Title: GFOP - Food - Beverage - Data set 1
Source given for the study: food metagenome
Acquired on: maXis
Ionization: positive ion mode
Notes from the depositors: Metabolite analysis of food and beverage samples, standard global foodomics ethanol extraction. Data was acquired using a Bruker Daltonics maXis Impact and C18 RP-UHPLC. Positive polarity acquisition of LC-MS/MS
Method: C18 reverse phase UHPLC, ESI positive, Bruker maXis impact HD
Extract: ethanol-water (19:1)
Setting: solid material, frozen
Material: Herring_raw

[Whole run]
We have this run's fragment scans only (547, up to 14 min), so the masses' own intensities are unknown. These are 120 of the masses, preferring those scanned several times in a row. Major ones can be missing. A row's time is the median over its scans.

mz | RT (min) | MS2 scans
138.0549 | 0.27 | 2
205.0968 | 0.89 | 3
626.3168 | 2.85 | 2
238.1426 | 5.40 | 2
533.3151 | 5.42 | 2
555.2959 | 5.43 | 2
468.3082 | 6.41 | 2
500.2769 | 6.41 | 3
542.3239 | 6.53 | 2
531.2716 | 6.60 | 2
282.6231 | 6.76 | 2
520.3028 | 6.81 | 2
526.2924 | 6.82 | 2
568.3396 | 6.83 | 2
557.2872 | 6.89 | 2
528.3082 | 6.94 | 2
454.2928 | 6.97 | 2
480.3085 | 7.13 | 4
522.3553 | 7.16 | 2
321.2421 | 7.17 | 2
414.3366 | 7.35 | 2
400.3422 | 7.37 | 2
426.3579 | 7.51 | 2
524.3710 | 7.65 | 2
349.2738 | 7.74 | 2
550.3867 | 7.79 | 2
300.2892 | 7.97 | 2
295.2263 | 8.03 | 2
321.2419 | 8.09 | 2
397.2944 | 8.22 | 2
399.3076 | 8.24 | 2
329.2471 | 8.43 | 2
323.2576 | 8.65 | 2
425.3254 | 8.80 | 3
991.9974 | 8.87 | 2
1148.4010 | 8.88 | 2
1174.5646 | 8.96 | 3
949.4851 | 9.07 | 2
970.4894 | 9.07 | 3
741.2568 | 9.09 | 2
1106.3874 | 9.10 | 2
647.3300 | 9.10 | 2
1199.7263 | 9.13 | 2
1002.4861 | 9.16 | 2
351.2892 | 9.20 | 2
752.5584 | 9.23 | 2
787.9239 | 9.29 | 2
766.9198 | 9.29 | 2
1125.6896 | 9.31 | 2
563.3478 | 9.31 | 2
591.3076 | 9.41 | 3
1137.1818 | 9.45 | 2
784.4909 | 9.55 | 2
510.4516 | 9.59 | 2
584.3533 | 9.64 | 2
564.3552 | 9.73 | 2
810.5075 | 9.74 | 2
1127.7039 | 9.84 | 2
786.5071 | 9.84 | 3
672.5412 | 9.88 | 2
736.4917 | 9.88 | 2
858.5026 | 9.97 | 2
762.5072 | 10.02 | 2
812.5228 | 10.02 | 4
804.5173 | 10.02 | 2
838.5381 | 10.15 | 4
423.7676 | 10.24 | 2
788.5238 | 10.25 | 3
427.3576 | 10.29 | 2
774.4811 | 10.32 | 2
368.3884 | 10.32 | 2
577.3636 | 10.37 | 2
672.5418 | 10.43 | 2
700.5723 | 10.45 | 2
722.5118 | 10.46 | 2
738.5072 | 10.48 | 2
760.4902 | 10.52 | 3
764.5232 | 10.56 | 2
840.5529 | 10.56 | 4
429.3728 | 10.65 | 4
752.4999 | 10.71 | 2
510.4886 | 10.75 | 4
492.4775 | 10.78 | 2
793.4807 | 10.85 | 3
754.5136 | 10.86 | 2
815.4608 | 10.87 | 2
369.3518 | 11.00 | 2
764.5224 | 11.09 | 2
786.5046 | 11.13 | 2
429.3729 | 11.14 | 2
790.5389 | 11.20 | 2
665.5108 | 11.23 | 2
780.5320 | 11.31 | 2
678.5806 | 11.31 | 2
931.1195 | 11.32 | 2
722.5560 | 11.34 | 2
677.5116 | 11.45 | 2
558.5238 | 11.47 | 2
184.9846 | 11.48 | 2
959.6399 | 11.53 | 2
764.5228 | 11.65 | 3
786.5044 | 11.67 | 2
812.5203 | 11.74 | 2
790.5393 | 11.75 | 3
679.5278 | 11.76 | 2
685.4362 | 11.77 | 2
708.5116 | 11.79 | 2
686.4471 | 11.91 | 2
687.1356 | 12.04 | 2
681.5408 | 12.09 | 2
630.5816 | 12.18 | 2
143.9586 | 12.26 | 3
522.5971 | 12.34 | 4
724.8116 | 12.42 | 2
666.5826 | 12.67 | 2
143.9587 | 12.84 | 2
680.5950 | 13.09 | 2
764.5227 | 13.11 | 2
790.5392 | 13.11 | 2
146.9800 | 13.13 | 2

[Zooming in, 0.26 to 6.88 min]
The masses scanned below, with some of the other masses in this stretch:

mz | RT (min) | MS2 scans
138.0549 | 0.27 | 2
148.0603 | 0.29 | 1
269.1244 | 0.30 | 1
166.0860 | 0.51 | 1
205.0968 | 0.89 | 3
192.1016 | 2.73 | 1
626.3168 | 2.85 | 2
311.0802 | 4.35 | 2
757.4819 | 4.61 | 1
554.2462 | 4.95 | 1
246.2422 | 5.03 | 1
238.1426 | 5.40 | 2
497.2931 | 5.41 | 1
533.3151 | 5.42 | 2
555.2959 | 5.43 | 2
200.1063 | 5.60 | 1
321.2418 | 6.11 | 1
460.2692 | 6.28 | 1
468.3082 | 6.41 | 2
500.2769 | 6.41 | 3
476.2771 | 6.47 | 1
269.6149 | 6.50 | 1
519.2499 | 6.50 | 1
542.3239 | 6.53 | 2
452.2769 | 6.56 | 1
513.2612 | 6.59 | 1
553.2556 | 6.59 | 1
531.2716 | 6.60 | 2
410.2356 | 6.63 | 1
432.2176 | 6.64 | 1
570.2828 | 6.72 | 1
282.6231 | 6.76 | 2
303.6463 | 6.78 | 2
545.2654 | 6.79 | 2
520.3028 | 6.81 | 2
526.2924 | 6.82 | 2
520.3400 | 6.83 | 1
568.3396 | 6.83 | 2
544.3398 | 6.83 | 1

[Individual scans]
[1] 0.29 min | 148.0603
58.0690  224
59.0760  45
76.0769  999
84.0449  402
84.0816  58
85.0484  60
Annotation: Ion C5H10NO4+, likely [M+H]+ of C5H9NO4; structure open.

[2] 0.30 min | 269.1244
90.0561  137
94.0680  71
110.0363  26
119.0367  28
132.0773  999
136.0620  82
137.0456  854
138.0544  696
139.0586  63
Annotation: Best ion formula, uncertain: C11H17N4O4+. (p = 0.73).
Peak assignments: m/z 132.0773 C4H10N3O2+ | m/z 137.0456 C5H5N4O+ | m/z 138.0544 C7H8NO2+

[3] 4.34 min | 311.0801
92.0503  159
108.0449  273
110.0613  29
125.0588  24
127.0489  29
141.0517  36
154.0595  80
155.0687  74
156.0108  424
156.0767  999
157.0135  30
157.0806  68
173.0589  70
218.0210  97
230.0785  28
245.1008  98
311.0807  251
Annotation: Likely Sulfadimethoxine, COc1cc(NS(=O)(=O)c2ccc(N)cc2)nc(OC)n1 (C12H14N4O4S, [M+H]+). (p = 0.79). Class: Benzene and substituted derivatives.
Peak assignments: m/z 92.0503 C6H6N+ from *c1ccc(N)cc1 | m/z 108.0449 C6H6NO+ | m/z 156.0108 C6H6NO2S+ from *S(=O)(=O)c1ccc(N)cc1 | m/z 156.0767 C6H10N3O2+ from *Nc1cc(OC)nc(OC)n1 | m/z 311.0807 C12H15N4O4S+ precursor
Possible structures for C12H14N4O4S [M+H]+ (probability): Sulfadimethoxine, COc1cc(NS(=O)(=O)c2ccc(N)cc2)nc(OC)n1, p=79% | sulphamoprine, COc1cc(OC)nc(NS(=O)(=O)c2ccc(N)cc2)n1, p=9% | Sulfadoxine, COc1ncnc(NS(=O)(=O)c2ccc(N)cc2)c1OC, p=5% | other, p=7%

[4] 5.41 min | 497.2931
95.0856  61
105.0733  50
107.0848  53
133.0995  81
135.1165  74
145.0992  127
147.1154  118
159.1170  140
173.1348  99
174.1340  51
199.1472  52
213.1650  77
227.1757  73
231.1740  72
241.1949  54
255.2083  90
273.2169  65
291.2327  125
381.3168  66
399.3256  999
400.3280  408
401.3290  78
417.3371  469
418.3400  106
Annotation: Neutral formula C27H48O8S ([M+H-2H2O]+); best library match CARP toxin, SMILES CC(CCCC(CO)COS(=O)(=O)O)C1CCC2C3C(O)CC4CC(O)CCC4(C)C3CC(O)C12C. No standard was run, so an isomer is possible. Class: Lipids and lipid-like molecules / Steroids and steroid derivatives.
Peak assignments: m/z 95.0856 C7H11+ | m/z 105.0733 C5H13S+ | m/z 107.0848 C8H11+ | m/z 135.1165 C10H15+ | m/z 159.1170 C12H15+ | m/z 199.1472 C15H19+ | m/z 231.1740 C16H23O+ | m/z 241.1949 C18H25+ | m/z 291.2327 C19H31O2+ | m/z 399.3256 C27H43O2+ | m/z 417.3371 C27H45O3+

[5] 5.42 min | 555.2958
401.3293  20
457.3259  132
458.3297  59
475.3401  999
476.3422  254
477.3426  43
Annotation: Ion C27H48NaO8S+, likely [M+Na]+ of C27H48O8S; structure open. (p = 1.00). Class: Steroids and steroid derivatives.
Peak assignments: m/z 475.3401 C27H48NaO5+

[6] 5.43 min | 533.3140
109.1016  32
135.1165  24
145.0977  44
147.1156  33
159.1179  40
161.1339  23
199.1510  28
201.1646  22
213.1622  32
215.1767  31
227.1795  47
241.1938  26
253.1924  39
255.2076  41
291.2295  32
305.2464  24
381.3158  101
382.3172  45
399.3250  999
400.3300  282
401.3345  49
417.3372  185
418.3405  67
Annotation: Appears at about the same time as scan 4, and together they fit one molecule, C27H48O8S, as [M+H-2H2O]+ there and [M+H]+ here. That would make the ion C27H49O8S+.

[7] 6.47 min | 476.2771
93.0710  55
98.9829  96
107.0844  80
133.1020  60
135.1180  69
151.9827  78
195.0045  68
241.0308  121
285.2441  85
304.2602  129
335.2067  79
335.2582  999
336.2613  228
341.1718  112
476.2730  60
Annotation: Fragments are those of a lysophosphatidylethanolamine. Mass fits LPE 18:3, C23H42NO7P, as [M+H]+.
Peak assignments: m/z 133.1020 C10H13+ | m/z 195.0045 C5H8O6P+ | m/z 335.2582 C21H35O3+ | m/z 341.1718 C14H30O7P+ | m/z 476.2730 C23H43NO7P+ precursor

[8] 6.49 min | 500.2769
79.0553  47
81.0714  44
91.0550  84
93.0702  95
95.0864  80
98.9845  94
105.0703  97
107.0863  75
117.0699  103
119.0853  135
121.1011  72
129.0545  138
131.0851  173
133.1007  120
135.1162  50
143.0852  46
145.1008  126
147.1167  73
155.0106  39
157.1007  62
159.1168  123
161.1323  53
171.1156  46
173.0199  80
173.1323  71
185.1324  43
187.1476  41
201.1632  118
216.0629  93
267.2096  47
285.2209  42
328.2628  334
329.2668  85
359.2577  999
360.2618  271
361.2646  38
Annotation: Lipid: LPE 20:5 (C25H42NO7P, [M+H]+). Double-bond position and branching are not determined.
Peak assignments: m/z 91.0550 C7H7+ | m/z 93.0702 C7H9+ | m/z 95.0864 C7H11+ | m/z 98.9845 H4O4P+ | m/z 105.0703 C8H9+ | m/z 107.0863 C8H11+ | m/z 117.0699 C9H9+ | m/z 119.0853 C9H11+ | m/z 121.1011 C9H13+ | m/z 129.0545 C6H9O3+ | m/z 131.0851 C10H11+ | m/z 133.1007 C10H13+ | m/z 135.1162 C10H15+ | m/z 143.0852 C11H11+ | m/z 145.1008 C11H13+ | m/z 147.1167 C11H15+ | m/z 157.1007 C12H13+ | m/z 159.1168 C12H15+ | m/z 161.1323 C12H17+ | m/z 173.1323 C13H17+ | m/z 185.1324 C14H17+ | m/z 187.1476 C14H19+ | m/z 201.1632 C15H21+ | m/z 216.0629 C5H15NO6P+ | m/z 285.2209 C20H29O+ | m/z 328.2628 C22H34NO+ | m/z 359.2577 C23H35O3+

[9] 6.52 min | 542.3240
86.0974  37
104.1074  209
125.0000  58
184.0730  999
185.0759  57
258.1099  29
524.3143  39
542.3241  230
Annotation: LPC 20:5, C28H48NO7P, [M+H]+; lysophosphatidylcholine by its class-specific fragments.
Peak assignments: m/z 104.1074 C5H14NO+ | m/z 125.0000 C2H6O4P+ | m/z 184.0730 C5H15NO4P+ | m/z 542.3241 C28H49NO7P+ precursor

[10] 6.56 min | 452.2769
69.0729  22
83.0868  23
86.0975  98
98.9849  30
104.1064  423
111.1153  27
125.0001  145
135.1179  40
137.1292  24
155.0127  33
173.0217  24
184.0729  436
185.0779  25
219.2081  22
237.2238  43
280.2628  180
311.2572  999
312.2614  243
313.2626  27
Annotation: Composition C21H43NO7P+; not identified further. (p = 1.00). Class: Glycerophospholipids.
Peak assignments: m/z 104.1064 C5H14NO+ | m/z 125.0001 C2H6O4P+ | m/z 184.0729 C5H15NO4P+ | m/z 280.2628 C18H34NO+ | m/z 311.2572 C19H35O3+

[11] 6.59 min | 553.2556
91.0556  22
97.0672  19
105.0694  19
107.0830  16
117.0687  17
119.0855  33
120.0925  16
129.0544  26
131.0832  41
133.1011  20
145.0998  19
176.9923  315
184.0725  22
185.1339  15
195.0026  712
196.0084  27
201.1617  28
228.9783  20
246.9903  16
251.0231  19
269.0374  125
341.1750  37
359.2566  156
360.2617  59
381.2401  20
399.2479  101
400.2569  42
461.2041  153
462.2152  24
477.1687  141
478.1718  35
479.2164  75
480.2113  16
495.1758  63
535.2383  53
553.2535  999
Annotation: Probably LPG 20:5, C26H43O9P, as [M+Na]+. (p = 0.80).
Peak assignments: m/z 119.0855 C9H11+ | m/z 176.9923 C3H7NaO5P+ | m/z 195.0026 C3H9NaO6P+ | m/z 479.2164 C23H37NaO7P+ | m/z 495.1758 C22H33NaO9P+ | m/z 553.2535 C26H43NaO9P+ precursor

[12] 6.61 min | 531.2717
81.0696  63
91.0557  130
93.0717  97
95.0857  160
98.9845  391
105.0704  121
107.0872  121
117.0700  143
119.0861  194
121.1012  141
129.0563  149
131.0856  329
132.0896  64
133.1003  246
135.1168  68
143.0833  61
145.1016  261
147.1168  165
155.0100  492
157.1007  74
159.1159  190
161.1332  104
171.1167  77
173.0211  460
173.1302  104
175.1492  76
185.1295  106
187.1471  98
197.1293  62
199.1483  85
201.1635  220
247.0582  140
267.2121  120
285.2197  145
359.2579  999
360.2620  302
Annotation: Comes out with scan 11, and the two masses fit one molecule, C26H43O9P, as [M+Na]+ there and [M+H]+ here. A weak lead: LPG 20:5, C26H43O9P, [M+H]+. (p = 0.58).
Peak assignments: m/z 81.0696 C6H9+ | m/z 95.0857 C7H11+ | m/z 98.9845 H4O4P+ | m/z 105.0704 C8H9+ | m/z 117.0700 C9H9+ | m/z 119.0861 C9H11+ | m/z 121.1012 C9H13+ | m/z 131.0856 C10H11+ | m/z 133.1003 C10H13+ | m/z 135.1168 C10H15+ | m/z 145.1016 C11H13+ | m/z 147.1168 C11H15+ | m/z 155.0100 C3H8O5P+ | m/z 157.1007 C12H13+ | m/z 159.1159 C12H15+ | m/z 161.1332 C12H17+ | m/z 171.1167 C13H15+ | m/z 173.0211 C3H10O6P+ | m/z 197.1293 C8H22O3P+ | m/z 199.1483 C15H19+ | m/z 201.1635 C15H21+ | m/z 247.0582 C6H16O8P+ | m/z 359.2579 C23H35O3+

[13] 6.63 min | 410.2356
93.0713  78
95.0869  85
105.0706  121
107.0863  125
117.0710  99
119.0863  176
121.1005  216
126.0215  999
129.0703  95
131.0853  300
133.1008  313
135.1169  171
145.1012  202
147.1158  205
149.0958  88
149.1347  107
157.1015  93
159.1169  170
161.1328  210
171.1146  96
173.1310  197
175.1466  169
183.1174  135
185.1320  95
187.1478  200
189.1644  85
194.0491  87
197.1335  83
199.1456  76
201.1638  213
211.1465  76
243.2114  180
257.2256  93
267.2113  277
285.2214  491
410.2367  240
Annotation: C22H35NO4S, seen as [M+H]+: FA 20:5 amide of taurine. Class: N-acyl amide.
Peak assignments: m/z 105.0706 C8H9+ | m/z 107.0863 C8H11+ | m/z 119.0863 C9H11+ | m/z 121.1005 C9H13+ | m/z 126.0215 C2H8NO3S+ | m/z 129.0703 C10H9+ | m/z 131.0853 C10H11+ | m/z 133.1008 C10H13+ | m/z 135.1169 C10H15+ | m/z 145.1012 C11H13+ | m/z 149.0958 C10H13O+ | m/z 157.1015 C12H13+ | m/z 159.1169 C12H15+ | m/z 161.1328 C12H17+ | m/z 183.1174 C14H15+ | m/z 185.1320 C14H17+ | m/z 187.1478 C14H19+ | m/z 189.1644 C14H21+ | m/z 194.0491 C6H12NO4S+ | m/z 197.1335 C15H17+ | m/z 201.1638 C15H21+ | m/z 243.2114 C18H27+ | m/z 267.2113 C20H27+ | m/z 285.2214 C20H29O+ | m/z 410.2367 C22H36NO4S+ precursor

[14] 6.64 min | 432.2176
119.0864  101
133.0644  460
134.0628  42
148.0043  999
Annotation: Appears at about the same time as scan 13, and the two masses fit one molecule, C22H35NO4S, as [M+H]+ there and [M+Na]+ here. A weak lead: FA 20:5 amide of taurine, C22H35NO4S, [M+Na]+. This ion alone may not settle the call. (p = 0.60).
Peak assignments: m/z 119.0864 C9H11+ | m/z 133.0644 C9H9O+ | m/z 134.0628 C5H12NOS+ | m/z 148.0043 C2H7NNaO3S+

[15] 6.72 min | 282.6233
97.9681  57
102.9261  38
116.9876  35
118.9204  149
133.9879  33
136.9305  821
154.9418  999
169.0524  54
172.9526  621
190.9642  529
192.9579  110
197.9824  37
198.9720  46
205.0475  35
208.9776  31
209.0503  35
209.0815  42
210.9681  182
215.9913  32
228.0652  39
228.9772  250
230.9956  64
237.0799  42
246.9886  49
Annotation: Likely inorganic or metal-containing ion. (p = 0.80)

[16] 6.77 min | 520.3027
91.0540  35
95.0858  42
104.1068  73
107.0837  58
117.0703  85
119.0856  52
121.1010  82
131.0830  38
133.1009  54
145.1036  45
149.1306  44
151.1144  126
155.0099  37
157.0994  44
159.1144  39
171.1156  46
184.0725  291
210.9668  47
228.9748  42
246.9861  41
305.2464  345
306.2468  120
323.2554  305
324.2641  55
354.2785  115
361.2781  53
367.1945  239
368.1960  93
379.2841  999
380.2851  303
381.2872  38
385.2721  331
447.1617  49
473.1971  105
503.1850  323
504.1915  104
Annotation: Best ion formula, uncertain: C25H47NO8P+. (p = 0.85). Class: Glycerophospholipids.
Peak assignments: m/z 95.0858 C7H11+ | m/z 104.1068 C5H14NO+ | m/z 117.0703 C9H9+ | m/z 119.0856 C9H11+ | m/z 121.1010 C9H13+ | m/z 133.1009 C10H13+ | m/z 184.0725 C5H15NO4P+ | m/z 305.2464 C20H33O2+ | m/z 354.2785 C24H36NO+ | m/z 379.2841 C23H39O4+ | m/z 385.2721 C18H42O6P+

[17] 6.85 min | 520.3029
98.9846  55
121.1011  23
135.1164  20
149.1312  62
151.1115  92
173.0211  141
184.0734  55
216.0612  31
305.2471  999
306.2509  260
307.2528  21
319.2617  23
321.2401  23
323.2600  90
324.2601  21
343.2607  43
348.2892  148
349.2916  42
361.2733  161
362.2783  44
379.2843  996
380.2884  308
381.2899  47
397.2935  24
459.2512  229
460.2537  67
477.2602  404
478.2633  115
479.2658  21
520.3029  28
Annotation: Composition C25H47NO8P+; not identified further. (p = 0.99). Class: Glycerophospholipids.
Peak assignments: m/z 98.9846 H4O4P+ | m/z 151.1115 C10H15O+ | m/z 173.0211 C3H10O6P+ | m/z 184.0734 C5H15NO4P+ | m/z 305.2471 C20H33O2+ | m/z 348.2892 C22H38NO2+ | m/z 361.2733 C23H37O3+ | m/z 379.2843 C23H39O4+ | m/z 459.2512 C23H40O7P+ | m/z 477.2602 C23H42O8P+ | m/z 520.3029 C25H47NO8P+ precursor

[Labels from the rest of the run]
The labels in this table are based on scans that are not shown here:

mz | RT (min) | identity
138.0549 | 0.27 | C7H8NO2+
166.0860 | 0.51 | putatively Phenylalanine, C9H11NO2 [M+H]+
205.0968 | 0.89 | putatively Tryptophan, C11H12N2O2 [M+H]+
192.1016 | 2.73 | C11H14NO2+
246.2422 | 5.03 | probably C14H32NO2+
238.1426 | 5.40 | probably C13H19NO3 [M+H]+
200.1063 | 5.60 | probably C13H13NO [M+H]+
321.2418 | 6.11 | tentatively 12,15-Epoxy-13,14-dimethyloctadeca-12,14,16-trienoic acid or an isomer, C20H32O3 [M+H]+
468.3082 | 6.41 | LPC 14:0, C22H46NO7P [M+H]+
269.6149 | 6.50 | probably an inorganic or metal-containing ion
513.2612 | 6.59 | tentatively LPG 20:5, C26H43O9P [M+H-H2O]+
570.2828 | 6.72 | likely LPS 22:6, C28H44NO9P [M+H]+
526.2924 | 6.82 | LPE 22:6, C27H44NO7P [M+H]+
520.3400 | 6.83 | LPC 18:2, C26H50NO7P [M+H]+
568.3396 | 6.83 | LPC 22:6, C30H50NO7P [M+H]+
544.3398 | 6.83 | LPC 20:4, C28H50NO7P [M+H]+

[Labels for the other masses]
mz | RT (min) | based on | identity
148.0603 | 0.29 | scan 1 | probably C5H9NO4 [M+H]+
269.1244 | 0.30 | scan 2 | tentatively C11H17N4O4+
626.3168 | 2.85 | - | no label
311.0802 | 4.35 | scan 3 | likely Sulfadimethoxine, C12H14N4O4S [M+H]+, often an added standard
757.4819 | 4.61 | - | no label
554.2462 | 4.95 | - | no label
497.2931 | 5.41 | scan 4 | putatively CARP toxin, C27H48O8S [M+H-2H2O]+
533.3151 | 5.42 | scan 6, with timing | probably [M+H]+ of the molecule that gives 497.2931 (putatively CARP toxin)
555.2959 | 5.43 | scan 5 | probably C27H48O8S [M+Na]+
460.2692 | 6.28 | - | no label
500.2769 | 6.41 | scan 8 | LPE 20:5, C25H42NO7P [M+H]+
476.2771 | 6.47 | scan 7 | LPE 18:3, C23H42NO7P [M+H]+
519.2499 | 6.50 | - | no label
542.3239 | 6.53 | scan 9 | LPC 20:5, C28H48NO7P [M+H]+
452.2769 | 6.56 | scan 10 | C21H43NO7P+
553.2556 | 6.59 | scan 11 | likely LPG 20:5, C26H43O9P [M+Na]+
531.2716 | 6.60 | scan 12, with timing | probably [M+H]+ of the molecule that gives 553.2556 (likely LPG 20:5)
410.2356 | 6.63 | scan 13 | putatively FA 20:5 amide of taurine, C22H35NO4S [M+H]+
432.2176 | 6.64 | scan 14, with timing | probably [M+Na]+ of the molecule that gives 410.2356 (putatively FA 20:5 amide of taurine)
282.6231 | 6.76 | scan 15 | probably an inorganic or metal-containing ion
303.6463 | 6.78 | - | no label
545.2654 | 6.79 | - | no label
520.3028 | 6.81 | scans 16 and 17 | tentatively C25H47NO8P+

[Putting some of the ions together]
- At 5.41 min, 2 masses probably come from one molecule, putatively CARP toxin (C27H48O8S): 497.2931 [M+H-2H2O]+ and 533.3151 [M+H]+.
- At 6.59 min, 2 masses probably come from one molecule, likely LPG 20:5 (C26H43O9P): 553.2556 [M+Na]+ and 531.2716 [M+H]+.
- At 6.63 min, 2 masses probably come from one molecule, putatively FA 20:5 amide of taurine (C22H35NO4S): 410.2356 [M+H]+ and 432.2176 [M+Na]+.